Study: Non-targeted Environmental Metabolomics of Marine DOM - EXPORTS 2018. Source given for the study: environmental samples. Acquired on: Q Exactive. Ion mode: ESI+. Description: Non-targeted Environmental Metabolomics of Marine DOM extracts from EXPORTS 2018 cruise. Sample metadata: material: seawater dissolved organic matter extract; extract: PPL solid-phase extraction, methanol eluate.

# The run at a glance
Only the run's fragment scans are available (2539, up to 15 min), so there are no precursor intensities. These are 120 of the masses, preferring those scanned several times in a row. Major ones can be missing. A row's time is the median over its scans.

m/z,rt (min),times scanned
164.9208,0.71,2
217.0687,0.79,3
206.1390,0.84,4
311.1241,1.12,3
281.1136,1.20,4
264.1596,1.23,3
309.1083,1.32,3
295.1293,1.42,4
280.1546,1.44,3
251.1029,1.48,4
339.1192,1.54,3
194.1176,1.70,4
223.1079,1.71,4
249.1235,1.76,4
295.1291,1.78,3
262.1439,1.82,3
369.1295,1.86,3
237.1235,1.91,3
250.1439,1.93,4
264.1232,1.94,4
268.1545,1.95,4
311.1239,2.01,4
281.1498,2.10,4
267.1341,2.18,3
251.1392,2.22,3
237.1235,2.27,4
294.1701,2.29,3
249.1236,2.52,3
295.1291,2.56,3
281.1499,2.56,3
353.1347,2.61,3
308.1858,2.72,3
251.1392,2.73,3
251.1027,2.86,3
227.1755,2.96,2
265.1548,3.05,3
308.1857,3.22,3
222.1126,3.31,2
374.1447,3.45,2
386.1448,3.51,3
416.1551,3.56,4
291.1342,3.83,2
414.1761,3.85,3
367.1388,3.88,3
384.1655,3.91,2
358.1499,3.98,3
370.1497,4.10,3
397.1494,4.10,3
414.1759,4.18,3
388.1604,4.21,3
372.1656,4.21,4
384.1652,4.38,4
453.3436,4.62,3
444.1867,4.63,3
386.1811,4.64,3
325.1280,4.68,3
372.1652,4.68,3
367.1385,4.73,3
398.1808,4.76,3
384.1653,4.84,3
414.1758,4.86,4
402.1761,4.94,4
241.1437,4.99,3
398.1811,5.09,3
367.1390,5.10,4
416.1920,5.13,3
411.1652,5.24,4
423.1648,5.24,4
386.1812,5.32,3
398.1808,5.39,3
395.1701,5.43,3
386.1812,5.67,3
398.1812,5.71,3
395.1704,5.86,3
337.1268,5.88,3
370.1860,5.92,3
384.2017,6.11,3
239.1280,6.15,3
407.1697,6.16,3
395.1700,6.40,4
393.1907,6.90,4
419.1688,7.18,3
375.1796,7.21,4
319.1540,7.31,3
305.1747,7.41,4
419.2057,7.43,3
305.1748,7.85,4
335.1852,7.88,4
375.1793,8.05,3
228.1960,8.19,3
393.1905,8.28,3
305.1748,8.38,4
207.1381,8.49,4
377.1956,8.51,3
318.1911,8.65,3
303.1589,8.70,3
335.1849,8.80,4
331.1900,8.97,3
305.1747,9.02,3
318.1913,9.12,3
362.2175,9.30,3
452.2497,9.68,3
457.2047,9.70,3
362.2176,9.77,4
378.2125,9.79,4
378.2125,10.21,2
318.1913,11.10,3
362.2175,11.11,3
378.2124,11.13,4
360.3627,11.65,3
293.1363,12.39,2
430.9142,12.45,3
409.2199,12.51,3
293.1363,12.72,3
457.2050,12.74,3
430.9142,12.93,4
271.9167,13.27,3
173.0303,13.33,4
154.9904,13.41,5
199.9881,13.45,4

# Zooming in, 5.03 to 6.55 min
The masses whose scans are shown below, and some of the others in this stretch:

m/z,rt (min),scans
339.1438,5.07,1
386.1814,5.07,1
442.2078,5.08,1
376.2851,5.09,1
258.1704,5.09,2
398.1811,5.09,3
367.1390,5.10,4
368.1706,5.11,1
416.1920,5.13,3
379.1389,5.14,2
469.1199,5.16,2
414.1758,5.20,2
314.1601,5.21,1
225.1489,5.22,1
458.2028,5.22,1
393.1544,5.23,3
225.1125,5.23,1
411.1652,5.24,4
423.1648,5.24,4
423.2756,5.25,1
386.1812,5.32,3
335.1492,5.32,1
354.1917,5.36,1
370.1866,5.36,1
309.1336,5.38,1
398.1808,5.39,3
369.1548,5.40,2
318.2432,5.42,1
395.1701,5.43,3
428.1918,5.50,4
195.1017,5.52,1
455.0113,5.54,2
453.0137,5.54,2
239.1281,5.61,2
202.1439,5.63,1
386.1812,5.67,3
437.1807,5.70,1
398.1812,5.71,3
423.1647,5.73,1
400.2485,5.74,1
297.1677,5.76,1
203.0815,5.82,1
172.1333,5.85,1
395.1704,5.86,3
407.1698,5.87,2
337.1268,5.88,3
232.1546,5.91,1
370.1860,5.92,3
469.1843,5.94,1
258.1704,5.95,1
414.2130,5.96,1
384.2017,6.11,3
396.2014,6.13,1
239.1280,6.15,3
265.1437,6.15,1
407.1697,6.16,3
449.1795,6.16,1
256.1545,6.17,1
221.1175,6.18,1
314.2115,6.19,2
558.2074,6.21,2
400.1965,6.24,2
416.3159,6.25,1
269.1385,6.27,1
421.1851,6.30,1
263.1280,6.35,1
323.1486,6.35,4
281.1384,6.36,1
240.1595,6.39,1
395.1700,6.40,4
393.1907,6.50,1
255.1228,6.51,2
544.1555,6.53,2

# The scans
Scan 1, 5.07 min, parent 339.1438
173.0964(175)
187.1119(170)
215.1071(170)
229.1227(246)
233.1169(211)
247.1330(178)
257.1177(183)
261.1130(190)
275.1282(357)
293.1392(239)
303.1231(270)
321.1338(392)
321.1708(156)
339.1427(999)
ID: Ion formula C17H23O7+; adduct and structure open.
Annotated peaks:
- m/z 173.0964 C12H13O+
- m/z 187.1119 C13H15O+
- m/z 215.1071 C14H15O2+
- m/z 229.1227 C15H17O2+
- m/z 233.1169 C14H17O3+
- m/z 247.1330 C15H19O3+ loss of C2H4O4
- m/z 257.1177 C16H17O3+
- m/z 261.1130 C15H17O4+ loss of C2H6O3
- m/z 275.1282 C16H19O4+ loss of CH2O2 + H2O
- m/z 293.1392 C16H21O5+ loss of CH2O2
- m/z 303.1231 C17H19O5+ loss of 2 H2O
- m/z 321.1338 C17H21O6+ loss of H2O
- m/z 339.1427 C17H23O7+ precursor

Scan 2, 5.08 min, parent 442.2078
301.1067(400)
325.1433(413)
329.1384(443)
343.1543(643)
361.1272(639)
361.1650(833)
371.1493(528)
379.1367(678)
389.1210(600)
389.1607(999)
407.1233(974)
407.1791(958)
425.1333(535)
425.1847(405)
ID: Ion formula C21H32NO9+; adduct and structure open.
Annotated peaks:
- m/z 325.1433 C20H21O4+
- m/z 329.1384 C19H21O5+
- m/z 343.1543 C20H23O5+
- m/z 361.1272 C19H21O7+
- m/z 361.1650 C20H25O6+
- m/z 371.1493 C21H23O6+
- m/z 389.1607 C21H25O7+ loss of 2 H2O + NH3

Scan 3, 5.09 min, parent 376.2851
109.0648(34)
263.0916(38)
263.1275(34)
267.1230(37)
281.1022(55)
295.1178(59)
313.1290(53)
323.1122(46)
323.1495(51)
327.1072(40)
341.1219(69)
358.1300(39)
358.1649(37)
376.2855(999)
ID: Ion formula C23H38NO3+; adduct and structure open. This scan alone may not settle the call.

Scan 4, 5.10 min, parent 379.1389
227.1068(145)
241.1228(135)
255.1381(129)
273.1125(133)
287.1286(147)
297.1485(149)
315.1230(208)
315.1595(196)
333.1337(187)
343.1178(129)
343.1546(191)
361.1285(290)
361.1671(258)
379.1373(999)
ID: Ion formula C19H23O8+; adduct and structure open.
Annotated peaks:
- m/z 227.1068 C15H15O2+
- m/z 241.1228 C16H17O2+
- m/z 255.1381 C17H19O2+
- m/z 273.1125 C16H17O4+
- m/z 287.1286 C17H19O4+ loss of C2H4O4
- m/z 315.1230 C18H19O5+ loss of CH2O2 + H2O
- m/z 333.1337 C18H21O6+ loss of CH2O2
- m/z 343.1178 C19H19O6+ loss of 2 H2O
- m/z 361.1285 C19H21O7+ loss of H2O
- m/z 379.1373 C19H23O8+ precursor

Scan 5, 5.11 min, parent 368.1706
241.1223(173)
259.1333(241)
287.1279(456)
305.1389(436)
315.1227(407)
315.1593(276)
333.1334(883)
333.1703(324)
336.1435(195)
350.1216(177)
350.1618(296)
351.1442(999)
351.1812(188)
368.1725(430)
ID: Ion formula C18H26NO7+; adduct and structure open.
Annotated peaks:
- m/z 241.1223 C16H17O2+
- m/z 259.1333 C16H19O3+
- m/z 287.1279 C17H19O4+
- m/z 305.1389 C17H21O5+ loss of CH5NO2
- m/z 315.1227 C18H19O5+ loss of 2 H2O + NH3
- m/z 333.1334 C18H21O6+ loss of H2O + NH3
- m/z 336.1435 C17H22NO6+ loss of CH4O
- m/z 351.1442 C18H23O7+ loss of NH3
- m/z 368.1725 C18H26NO7+ precursor

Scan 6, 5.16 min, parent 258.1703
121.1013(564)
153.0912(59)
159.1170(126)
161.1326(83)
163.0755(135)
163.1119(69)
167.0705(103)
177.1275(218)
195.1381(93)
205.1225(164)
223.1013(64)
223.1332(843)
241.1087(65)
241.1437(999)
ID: Ion C13H24NO4+, likely [M+NH4]+ of C13H20O4; structure open.
Annotated peaks:
- m/z 121.1013 C9H13+
- m/z 153.0912 C9H13O2+
- m/z 159.1170 C12H15+
- m/z 161.1326 C12H17+
- m/z 163.0755 C10H11O2+
- m/z 163.1119 C11H15O+
- m/z 177.1275 C12H17O+
- m/z 195.1381 C12H19O2+ loss of CH5NO2
- m/z 205.1225 C13H17O2+ loss of 2 H2O + NH3
- m/z 223.1332 C13H19O3+ loss of H2O + NH3
- m/z 241.1437 C13H21O4+ loss of NH3

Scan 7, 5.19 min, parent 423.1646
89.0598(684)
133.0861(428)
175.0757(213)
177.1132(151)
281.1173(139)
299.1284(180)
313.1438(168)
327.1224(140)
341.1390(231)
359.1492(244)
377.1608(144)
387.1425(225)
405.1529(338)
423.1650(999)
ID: Ion C21H27O9+, likely [M+H]+ of C21H26O9; structure open.
Annotated peaks:
- m/z 89.0598 C4H9O2+
- m/z 133.0861 C6H13O3+
- m/z 175.0757 C11H11O2+
- m/z 177.1132 C8H17O4+
- m/z 281.1173 C18H17O3+
- m/z 299.1284 C18H19O4+
- m/z 313.1438 C19H21O4+
- m/z 327.1224 C19H19O5+
- m/z 341.1390 C20H21O5+
- m/z 359.1492 C20H23O6+ loss of CH2O2 + H2O
- m/z 377.1608 C20H25O7+ loss of CH2O2
- m/z 423.1650 C21H27O9+ precursor

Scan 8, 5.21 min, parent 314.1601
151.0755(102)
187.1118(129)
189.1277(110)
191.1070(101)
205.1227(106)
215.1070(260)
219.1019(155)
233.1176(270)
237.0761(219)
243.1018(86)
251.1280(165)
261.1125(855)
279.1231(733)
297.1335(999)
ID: Level 3: related to the [M+NH4]+ ion of Ambrosic acid, C=C(C(=O)O)C1CC2(C)C(=O)CCC23OC1CC3C, with +O2 (+31.9898 Da). 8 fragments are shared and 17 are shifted. So [M+NH4]+ of C15H20O6. The scaffold is a hypothesis.
Annotated peaks:
- m/z 151.0755 C9H11O2+
- m/z 187.1118 C13H15O+
- m/z 191.1070 C12H15O2+
- m/z 205.1227 C13H17O2+
- m/z 215.1070 C14H15O2+
- m/z 219.1019 C13H15O3+
- m/z 233.1176 C14H17O3+
- m/z 243.1018 C15H15O3+
- m/z 251.1280 C14H19O4+ loss of CH5NO2
- m/z 261.1125 C15H17O4+ loss of 2 H2O + NH3
- m/z 279.1231 C15H19O5+ loss of H2O + NH3
- m/z 297.1335 C15H21O6+ loss of NH3

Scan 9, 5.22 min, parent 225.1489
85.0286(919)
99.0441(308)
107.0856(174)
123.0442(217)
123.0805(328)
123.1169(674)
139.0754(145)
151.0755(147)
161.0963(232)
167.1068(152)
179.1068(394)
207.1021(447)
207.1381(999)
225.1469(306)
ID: Ion formula C13H21O3+; adduct and structure open.
Annotated peaks:
- m/z 85.0286 C4H5O2+
- m/z 99.0441 C5H7O2+
- m/z 107.0856 C8H11+
- m/z 123.0442 C7H7O2+
- m/z 123.1169 C9H15+
- m/z 139.0754 C8H11O2+ loss of C5H10O
- m/z 151.0755 C9H11O2+ loss of C4H10O
- m/z 161.0963 C11H13O+
- m/z 167.1068 C10H15O2+ loss of C3H6O
- m/z 179.1068 C11H15O2+ loss of C2H6O
- m/z 207.1381 C13H19O2+ loss of H2O
- m/z 225.1469 C13H21O3+ precursor

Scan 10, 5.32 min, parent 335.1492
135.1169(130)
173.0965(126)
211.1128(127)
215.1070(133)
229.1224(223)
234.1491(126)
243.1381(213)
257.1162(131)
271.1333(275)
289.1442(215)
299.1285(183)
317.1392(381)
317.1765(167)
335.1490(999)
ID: Ion formula C18H23O6+; adduct and structure open.
Annotated peaks:
- m/z 135.1169 C10H15+
- m/z 173.0965 C12H13O+
- m/z 211.1128 C15H15O+
- m/z 215.1070 C14H15O2+
- m/z 229.1224 C15H17O2+
- m/z 243.1381 C16H19O2+ loss of C2H4O4
- m/z 271.1333 C17H19O3+ loss of CH2O2 + H2O
- m/z 289.1442 C17H21O4+ loss of CH2O2
- m/z 299.1285 C18H19O4+ loss of 2 H2O
- m/z 317.1392 C18H21O5+ loss of H2O
- m/z 335.1490 C18H23O6+ precursor

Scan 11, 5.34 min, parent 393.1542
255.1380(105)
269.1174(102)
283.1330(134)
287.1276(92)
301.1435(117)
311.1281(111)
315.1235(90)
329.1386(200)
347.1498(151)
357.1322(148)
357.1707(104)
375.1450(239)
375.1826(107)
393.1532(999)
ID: Ion formula C20H25O8+; adduct and structure open.
Annotated peaks:
- m/z 255.1380 C17H19O2+
- m/z 269.1174 C17H17O3+
- m/z 283.1330 C18H19O3+
- m/z 287.1276 C17H19O4+
- m/z 301.1435 C18H21O4+ loss of C2H4O4
- m/z 311.1281 C19H19O4+
- m/z 315.1235 C18H19O5+ loss of C2H6O3
- m/z 329.1386 C19H21O5+ loss of CH2O2 + H2O
- m/z 347.1498 C19H23O6+ loss of CH2O2
- m/z 375.1450 C20H23O7+ loss of H2O
- m/z 393.1532 C20H25O8+ precursor

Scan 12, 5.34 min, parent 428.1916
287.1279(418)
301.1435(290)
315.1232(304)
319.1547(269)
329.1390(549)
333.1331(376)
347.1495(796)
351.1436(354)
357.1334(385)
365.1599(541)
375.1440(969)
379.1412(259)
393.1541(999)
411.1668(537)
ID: Ion C20H30NO9+, likely [M+NH4]+ of C20H26O9; structure open.
Annotated peaks:
- m/z 287.1279 C17H19O4+
- m/z 301.1435 C18H21O4+
- m/z 315.1232 C18H19O5+
- m/z 319.1547 C18H23O5+
- m/z 329.1390 C19H21O5+
- m/z 333.1331 C18H21O6+
- m/z 347.1495 C19H23O6+
- m/z 351.1436 C18H23O7+ loss of C2H7NO2
- m/z 357.1334 C20H21O6+
- m/z 365.1599 C19H25O7+ loss of CH5NO2
- m/z 375.1440 C20H23O7+ loss of 2 H2O + NH3
- m/z 393.1541 C20H25O8+ loss of H2O + NH3

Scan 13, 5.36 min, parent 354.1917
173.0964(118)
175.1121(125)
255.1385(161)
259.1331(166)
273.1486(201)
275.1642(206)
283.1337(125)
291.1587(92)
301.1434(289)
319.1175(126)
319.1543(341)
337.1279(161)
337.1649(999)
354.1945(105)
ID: Ion C18H28NO6+, likely [M+NH4]+ of C18H24O6; structure open.
Annotated peaks:
- m/z 173.0964 C12H13O+
- m/z 175.1121 C12H15O+
- m/z 255.1385 C17H19O2+
- m/z 259.1331 C16H19O3+
- m/z 273.1486 C17H21O3+
- m/z 275.1642 C17H23O3+ loss of CH5NO3
- m/z 283.1337 C18H19O3+
- m/z 291.1587 C17H23O4+ loss of CH5NO2
- m/z 301.1434 C18H21O4+ loss of 2 H2O + NH3
- m/z 319.1543 C18H23O5+ loss of H2O + NH3
- m/z 337.1649 C18H25O6+ loss of NH3
- m/z 354.1945 C18H28NO6+ precursor

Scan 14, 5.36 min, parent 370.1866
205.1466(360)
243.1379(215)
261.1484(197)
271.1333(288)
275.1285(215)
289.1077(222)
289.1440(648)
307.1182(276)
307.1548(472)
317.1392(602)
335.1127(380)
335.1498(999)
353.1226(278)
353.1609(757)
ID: Ion formula C18H28NO7+; adduct and structure open.
Annotated peaks:
- m/z 205.1466 C13H19NO+•
- m/z 243.1379 C16H19O2+
- m/z 261.1484 C16H21O3+
- m/z 271.1333 C17H19O3+
- m/z 275.1285 C16H19O4+
- m/z 289.1077 C16H17O5+
- m/z 289.1440 C17H21O4+
- m/z 307.1182 C16H19O6+
- m/z 307.1548 C17H23O5+ loss of CH5NO2
- m/z 317.1392 C18H21O5+ loss of 2 H2O + NH3
- m/z 335.1498 C18H23O6+ loss of H2O + NH3
- m/z 353.1609 C18H25O7+ loss of NH3

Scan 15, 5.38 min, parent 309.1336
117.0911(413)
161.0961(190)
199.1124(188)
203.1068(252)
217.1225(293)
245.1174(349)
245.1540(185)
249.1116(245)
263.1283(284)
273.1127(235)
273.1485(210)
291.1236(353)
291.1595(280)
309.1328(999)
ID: Ion formula C16H21O6+; adduct and structure open.
Annotated peaks:
- m/z 117.0911 C6H13O2+
- m/z 161.0961 C11H13O+
- m/z 199.1124 C14H15O+
- m/z 203.1068 C13H15O2+
- m/z 217.1225 C14H17O2+ loss of C2H4O4
- m/z 245.1174 C15H17O3+ loss of CH2O2 + H2O
- m/z 249.1116 C14H17O4+ loss of C2H4O2
- m/z 263.1283 C15H19O4+ loss of CH2O2
- m/z 273.1127 C16H17O4+ loss of 2 H2O
- m/z 291.1236 C16H19O5+ loss of H2O
- m/z 309.1328 C16H21O6+ precursor

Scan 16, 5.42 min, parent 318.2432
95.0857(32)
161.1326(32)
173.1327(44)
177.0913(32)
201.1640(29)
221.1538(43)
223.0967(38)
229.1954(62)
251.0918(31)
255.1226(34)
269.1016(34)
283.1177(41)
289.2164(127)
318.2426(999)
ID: Ion formula C20H32NO2+; adduct and structure open.
Annotated peaks:
- m/z 95.0857 C7H11+
- m/z 161.1326 C12H17+
- m/z 173.1327 C13H17+
- m/z 177.0913 C11H13O2+
- m/z 201.1640 C15H21+
- m/z 221.1538 C14H21O2+ loss of C6H11N
- m/z 229.1954 C17H25+ loss of C3H7NO2
- m/z 289.2164 C19H29O2+ loss of CH3N
- m/z 318.2426 C20H32NO2+ precursor

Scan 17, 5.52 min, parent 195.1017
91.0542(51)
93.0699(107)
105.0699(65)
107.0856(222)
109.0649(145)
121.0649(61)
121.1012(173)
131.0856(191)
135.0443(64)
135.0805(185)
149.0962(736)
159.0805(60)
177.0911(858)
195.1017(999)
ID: Ion C11H15O3+, likely [M+H]+ of C11H14O3; structure open.
Candidates for C11H14O3 [M+H]+, with the chance of each:
- Dehydrololiolide, (R)-, CC1(C)CC(=O)CC2(C)OC(=O)C=C12, p=0.27
- not listed, p=0.73
Annotated peaks:
- m/z 91.0542 C7H7+
- m/z 93.0699 C7H9+
- m/z 105.0699 C8H9+ loss of C3H6O3
- m/z 107.0856 C8H11+ loss of C3H4O3
- m/z 109.0649 C7H9O+ loss of C4H6O2
- m/z 121.0649 C8H9O+ loss of C3H6O2
- m/z 121.1012 C9H13+ loss of C2H2O3
- m/z 131.0856 C10H11+ loss of CH2O2 + H2O
- m/z 135.0443 C8H7O2+ loss of C3H8O
- m/z 135.0805 C9H11O+ loss of C2H4O2
- m/z 149.0962 C10H13O+ loss of CH2O2
- m/z 159.0805 C11H11O+ loss of 2 H2O
- m/z 177.0911 C11H13O2+ loss of H2O
- m/z 195.1017 C11H15O3+ precursor

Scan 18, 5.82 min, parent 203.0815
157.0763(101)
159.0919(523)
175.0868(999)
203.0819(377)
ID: Ion C11H11N2O2+, likely [M+H]+ of C11H10N2O2; structure open.
Candidates for C11H10N2O2 [M+H]+, with the chance of each:
- 6,7-dimethylquinoxaline-2-carboxylic acid, Cc1cc2ncc(C(=O)O)nc2cc1C, p=0.29
- not listed, p=0.71
Annotated peaks:
- m/z 157.0763 C10H9N2+ loss of CH2O2
- m/z 159.0919 C10H11N2+ loss of CO2
- m/z 175.0868 C10H11N2O+ loss of CO
- m/z 203.0819 C11H11N2O2+ precursor

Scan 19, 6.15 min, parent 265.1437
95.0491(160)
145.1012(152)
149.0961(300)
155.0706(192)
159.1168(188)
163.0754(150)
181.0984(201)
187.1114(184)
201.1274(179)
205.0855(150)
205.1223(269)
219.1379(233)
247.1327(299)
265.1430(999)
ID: Ion formula C15H21O4+; adduct and structure open.
Annotated peaks:
- m/z 95.0491 C6H7O+
- m/z 145.1012 C11H13+
- m/z 149.0961 C10H13O+
- m/z 155.0706 C8H11O3+
- m/z 159.1168 C12H15+
- m/z 163.0754 C10H11O2+
- m/z 187.1114 C13H15O+ loss of C2H6O3
- m/z 201.1274 C14H17O+ loss of CH2O2 + H2O
- m/z 205.0855 C12H13O3+ loss of C3H8O
- m/z 205.1223 C13H17O2+ loss of C2H4O2
- m/z 219.1379 C14H19O2+ loss of CH2O2
- m/z 247.1327 C15H19O3+ loss of H2O
- m/z 265.1430 C15H21O4+ precursor

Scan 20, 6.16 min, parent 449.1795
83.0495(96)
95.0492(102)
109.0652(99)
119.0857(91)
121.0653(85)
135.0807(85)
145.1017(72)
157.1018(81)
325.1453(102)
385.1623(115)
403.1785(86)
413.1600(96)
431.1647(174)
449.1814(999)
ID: Ion formula probably C23H29O9+. This scan alone may not settle the call.
Annotated peaks:
- m/z 83.0495 C5H7O+
- m/z 95.0492 C6H7O+
- m/z 109.0652 C7H9O+
- m/z 119.0857 C9H11+
- m/z 121.0653 C8H9O+
- m/z 135.0807 C9H11O+
- m/z 145.1017 C11H13+
- m/z 157.1018 C12H13+
- m/z 413.1600 C23H25O7+ loss of 2 H2O
- m/z 449.1814 C23H29O9+ precursor

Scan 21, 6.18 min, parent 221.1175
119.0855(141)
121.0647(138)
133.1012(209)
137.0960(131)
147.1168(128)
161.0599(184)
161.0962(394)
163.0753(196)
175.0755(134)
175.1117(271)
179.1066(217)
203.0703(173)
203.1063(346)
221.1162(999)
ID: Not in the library, but it fragments like Eremofortin B (CC(C)=C1CC2(C)C(=CC1=O)C1OC1C(O)C2C) offset by -28.0313 = -C2H4. (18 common, 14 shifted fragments) So [M+H]+ of C13H16O3. The scaffold is a hypothesis.
Annotated peaks:
- m/z 119.0855 C9H11+
- m/z 121.0647 C8H9O+
- m/z 133.1012 C10H13+ loss of C3H4O3
- m/z 137.0960 C9H13O+ loss of C4H4O2
- m/z 147.1168 C11H15+ loss of C2H2O3
- m/z 161.0599 C10H9O2+ loss of C3H8O
- m/z 161.0962 C11H13O+ loss of C2H4O2
- m/z 163.0753 C10H11O2+ loss of C3H6O
- m/z 175.1117 C12H15O+ loss of CH2O2
- m/z 179.1066 C11H15O2+ loss of C2H2O
- m/z 203.1063 C13H15O2+ loss of H2O
- m/z 221.1162 C13H17O3+ precursor

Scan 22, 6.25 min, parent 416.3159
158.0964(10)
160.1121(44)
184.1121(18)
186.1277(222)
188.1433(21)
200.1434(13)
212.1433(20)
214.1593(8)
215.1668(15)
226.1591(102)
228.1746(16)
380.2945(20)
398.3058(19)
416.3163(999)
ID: Ion formula C26H42NO3+; adduct and structure open.
Annotated peaks:
- m/z 158.0964 C11H12N+
- m/z 160.1121 C11H14N+
- m/z 184.1121 C13H14N+
- m/z 186.1277 C13H16N+
- m/z 188.1433 C13H18N+
- m/z 200.1434 C14H18N+
- m/z 212.1433 C15H18N+
- m/z 226.1591 C16H20N+
- m/z 228.1746 C16H22N+
- m/z 380.2945 C26H38NO+ loss of 2 H2O
- m/z 398.3058 C26H40NO2+ loss of H2O
- m/z 416.3163 C26H42NO3+ precursor

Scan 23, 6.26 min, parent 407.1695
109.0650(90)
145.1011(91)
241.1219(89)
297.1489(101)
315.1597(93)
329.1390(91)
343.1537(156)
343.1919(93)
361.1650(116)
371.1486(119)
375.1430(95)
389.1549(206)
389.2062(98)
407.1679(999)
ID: Ion C21H27O8+, likely [M+H]+ of C21H26O8; structure open. Class: Prenol lipids.
Annotated peaks:
- m/z 109.0650 C7H9O+
- m/z 145.1011 C11H13+
- m/z 241.1219 C16H17O2+
- m/z 297.1489 C19H21O3+
- m/z 315.1597 C19H23O4+ loss of C2H4O4
- m/z 329.1390 C19H21O5+ loss of C2H6O3
- m/z 343.1537 C20H23O5+ loss of CH2O2 + H2O
- m/z 361.1650 C20H25O6+ loss of CH2O2
- m/z 371.1486 C21H23O6+ loss of 2 H2O
- m/z 375.1430 C20H23O7+ loss of CH4O
- m/z 407.1679 C21H27O8+ precursor

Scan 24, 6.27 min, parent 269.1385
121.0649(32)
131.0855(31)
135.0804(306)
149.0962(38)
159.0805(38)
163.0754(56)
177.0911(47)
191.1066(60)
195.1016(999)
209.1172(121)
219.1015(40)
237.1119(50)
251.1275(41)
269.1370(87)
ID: Ion formula C14H21O5+; adduct and structure open.
Annotated peaks:
- m/z 135.0804 C9H11O+
- m/z 163.0754 C10H11O2+
- m/z 177.0911 C11H13O2+ loss of C3H8O3
- m/z 191.1066 C12H15O2+ loss of C2H6O3
- m/z 195.1016 C11H15O3+ loss of C3H6O2
- m/z 209.1172 C12H17O3+ loss of C2H4O2
- m/z 237.1119 C13H17O4+ loss of CH4O
- m/z 251.1275 C14H19O4+ loss of H2O
- m/z 269.1370 C14H21O5+ precursor

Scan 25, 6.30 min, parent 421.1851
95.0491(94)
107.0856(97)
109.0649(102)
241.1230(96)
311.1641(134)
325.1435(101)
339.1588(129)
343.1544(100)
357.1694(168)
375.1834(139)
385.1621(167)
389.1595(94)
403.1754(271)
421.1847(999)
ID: Ion C22H29O8+, likely [M+H]+ of C22H28O8; structure open.
Candidates for C22H28O8 [M+H]+, with the chance of each:
- CC1CC12C(=O)C1=C(C(=O)C2O)C2(C)CCCC(C)(CC(=O)O)C2C(O)C1OC=O, p=0.10
- not listed, p=0.90
Annotated peaks:
- m/z 95.0491 C6H7O+
- m/z 107.0856 C8H11+
- m/z 109.0649 C7H9O+
- m/z 241.1230 C16H17O2+
- m/z 311.1641 C20H23O3+
- m/z 325.1435 C20H21O4+
- m/z 339.1588 C21H23O4+
- m/z 343.1544 C20H23O5+ loss of C2H6O3
- m/z 357.1694 C21H25O5+ loss of CH2O2 + H2O
- m/z 389.1595 C21H25O7+ loss of CH4O
- m/z 403.1754 C22H27O7+ loss of H2O
- m/z 421.1847 C22H29O8+ precursor

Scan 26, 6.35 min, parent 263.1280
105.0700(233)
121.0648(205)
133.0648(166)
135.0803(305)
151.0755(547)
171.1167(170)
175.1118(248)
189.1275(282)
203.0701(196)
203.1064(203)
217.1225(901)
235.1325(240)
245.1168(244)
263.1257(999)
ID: [M+H]+ of C15H18O4; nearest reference CC1C(=O)OC2C3=C(CO)C(=O)C=CC3(C)CCC12, or a close isomer. Ambiguous: 9-(hydroxymethyl)-3,6-dimethyl-3,3a,4,5,9a,9b-hexahydroazuleno[4,5-b]furan-2,7-dione (CC1=C2C(=O)C=C(CO)C2C2OC(=O)C(C)C2CC1) fits too.
Annotated peaks:
- m/z 105.0700 C8H9+
- m/z 121.0648 C8H9O+
- m/z 133.0648 C9H9O+
- m/z 135.0803 C9H11O+
- m/z 171.1167 C13H15+ loss of C2H4O4
- m/z 175.1118 C12H15O+ loss of C3H4O3
- m/z 189.1275 C13H17O+ loss of C2H2O3
- m/z 203.1064 C13H15O2+ loss of C2H4O2
- m/z 217.1225 C14H17O2+ loss of CH2O2
- m/z 245.1168 C15H17O3+ loss of H2O
- m/z 263.1257 C15H19O4+ precursor

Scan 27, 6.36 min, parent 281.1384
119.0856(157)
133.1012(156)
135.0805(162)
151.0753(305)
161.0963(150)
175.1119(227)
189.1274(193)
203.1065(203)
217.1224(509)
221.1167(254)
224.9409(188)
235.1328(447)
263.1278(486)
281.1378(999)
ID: Ion formula C15H21O5+; adduct and structure open.
Annotated peaks:
- m/z 119.0856 C9H11+
- m/z 133.1012 C10H13+
- m/z 135.0805 C9H11O+
- m/z 151.0753 C9H11O2+
- m/z 161.0963 C11H13O+
- m/z 175.1119 C12H15O+
- m/z 189.1274 C13H17O+ loss of C2H4O4
- m/z 203.1065 C13H15O2+ loss of C2H6O3
- m/z 217.1224 C14H17O2+ loss of CH2O2 + H2O
- m/z 221.1167 C13H17O3+ loss of C2H4O2
- m/z 235.1328 C14H19O3+ loss of CH2O2
- m/z 263.1278 C15H19O4+ loss of H2O
- m/z 281.1378 C15H21O5+ precursor

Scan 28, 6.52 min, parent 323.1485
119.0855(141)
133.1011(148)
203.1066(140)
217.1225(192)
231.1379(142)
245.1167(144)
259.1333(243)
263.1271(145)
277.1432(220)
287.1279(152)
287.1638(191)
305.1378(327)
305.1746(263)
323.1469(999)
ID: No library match. No confident formula. Precursor loses H2O to 305.1378, 2 H2O to 287.1279, CH2O2 to 277.1432, CH2O2 + H2O to 259.1333. Low-mass fragments fit 133.1011 C10H13+, 119.0855 C9H11+.

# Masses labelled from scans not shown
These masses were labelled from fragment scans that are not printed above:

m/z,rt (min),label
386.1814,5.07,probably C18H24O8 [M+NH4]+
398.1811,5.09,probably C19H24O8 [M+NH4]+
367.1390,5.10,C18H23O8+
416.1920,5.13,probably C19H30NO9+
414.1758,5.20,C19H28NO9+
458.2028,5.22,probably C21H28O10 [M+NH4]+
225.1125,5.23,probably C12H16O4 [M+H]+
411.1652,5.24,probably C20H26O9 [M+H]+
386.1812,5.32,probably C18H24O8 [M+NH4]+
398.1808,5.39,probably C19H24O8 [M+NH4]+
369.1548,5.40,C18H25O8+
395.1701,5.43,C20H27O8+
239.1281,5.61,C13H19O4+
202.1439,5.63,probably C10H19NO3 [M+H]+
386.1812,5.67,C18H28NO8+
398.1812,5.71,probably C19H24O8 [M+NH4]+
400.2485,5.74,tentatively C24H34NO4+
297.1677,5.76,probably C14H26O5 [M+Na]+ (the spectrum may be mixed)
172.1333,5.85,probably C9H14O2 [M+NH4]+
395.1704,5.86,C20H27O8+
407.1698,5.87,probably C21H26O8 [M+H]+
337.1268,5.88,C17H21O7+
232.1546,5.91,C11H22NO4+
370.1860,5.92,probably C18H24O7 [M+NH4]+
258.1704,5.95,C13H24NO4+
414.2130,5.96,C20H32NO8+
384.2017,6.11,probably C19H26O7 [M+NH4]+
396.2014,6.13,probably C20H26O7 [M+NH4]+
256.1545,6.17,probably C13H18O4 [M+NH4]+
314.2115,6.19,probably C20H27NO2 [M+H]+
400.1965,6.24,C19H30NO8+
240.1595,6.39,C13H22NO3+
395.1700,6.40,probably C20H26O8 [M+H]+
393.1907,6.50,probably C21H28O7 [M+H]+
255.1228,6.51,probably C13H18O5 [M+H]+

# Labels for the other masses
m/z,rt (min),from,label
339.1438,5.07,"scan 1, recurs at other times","C17H23O7+ (perhaps background, or a peak's tail)"
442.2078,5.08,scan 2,C21H32NO9+
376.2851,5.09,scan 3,probably C23H38NO3+
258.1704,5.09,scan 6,probably C13H20O4 [M+NH4]+
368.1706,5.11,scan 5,C18H26NO7+
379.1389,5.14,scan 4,C19H23O8+
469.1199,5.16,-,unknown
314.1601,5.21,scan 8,probably C15H20O6 [M+NH4]+
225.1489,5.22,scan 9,C13H21O3+
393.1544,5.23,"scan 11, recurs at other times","C20H25O8+ (perhaps background, or a peak's tail)"
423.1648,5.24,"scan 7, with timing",probably [M+H-H2O]+ of the molecule that gives 458.2028 (C21H28O10)
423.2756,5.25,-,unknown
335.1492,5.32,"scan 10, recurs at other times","C18H23O6+ (perhaps background, or a peak's tail)"
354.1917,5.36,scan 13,probably C18H24O6 [M+NH4]+
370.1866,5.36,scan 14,C18H28NO7+
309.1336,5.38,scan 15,C16H21O6+
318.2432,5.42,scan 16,C20H32NO2+
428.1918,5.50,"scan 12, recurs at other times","probably C20H26O9 [M+NH4]+ (perhaps background, or a peak's tail)"
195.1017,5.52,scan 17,probably C11H14O3 [M+H]+
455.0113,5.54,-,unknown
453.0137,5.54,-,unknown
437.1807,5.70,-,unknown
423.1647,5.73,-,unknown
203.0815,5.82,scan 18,probably C11H10N2O2 [M+H]+
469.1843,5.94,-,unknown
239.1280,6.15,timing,probably [M+H]+ of the molecule that gives 256.1545 (C13H18O4)
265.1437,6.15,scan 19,C15H21O4+
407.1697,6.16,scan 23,probably C21H26O8 [M+H]+
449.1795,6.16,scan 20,tentatively C23H29O9+
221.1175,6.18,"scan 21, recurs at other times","probably C13H16O3 [M+H]+ (perhaps background, or a peak's tail)"
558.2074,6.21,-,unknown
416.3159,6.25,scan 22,C26H42NO3+
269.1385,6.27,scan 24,C14H21O5+
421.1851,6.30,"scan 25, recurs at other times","probably C22H28O8 [M+H]+ (perhaps background, or a peak's tail)"
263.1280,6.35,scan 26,"tentatively CC1C(=O)OC2C3=C(CO)C(=O)C=CC3(C)CCC12 or an isomer, C15H18O4 [M+H]+"
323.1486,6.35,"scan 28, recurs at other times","unknown (perhaps background, or a peak's tail)"
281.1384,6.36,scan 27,C15H21O5+
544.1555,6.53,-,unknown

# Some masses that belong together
- At 5.22 min, 2 masses probably come from one molecule, C21H28O10: 458.2028 [M+NH4]+ and 423.1648 [M+H-H2O]+.
- At 6.17 min, 2 masses probably come from one molecule, C13H18O4: 256.1545 [M+NH4]+ and 239.1280 [M+H]+.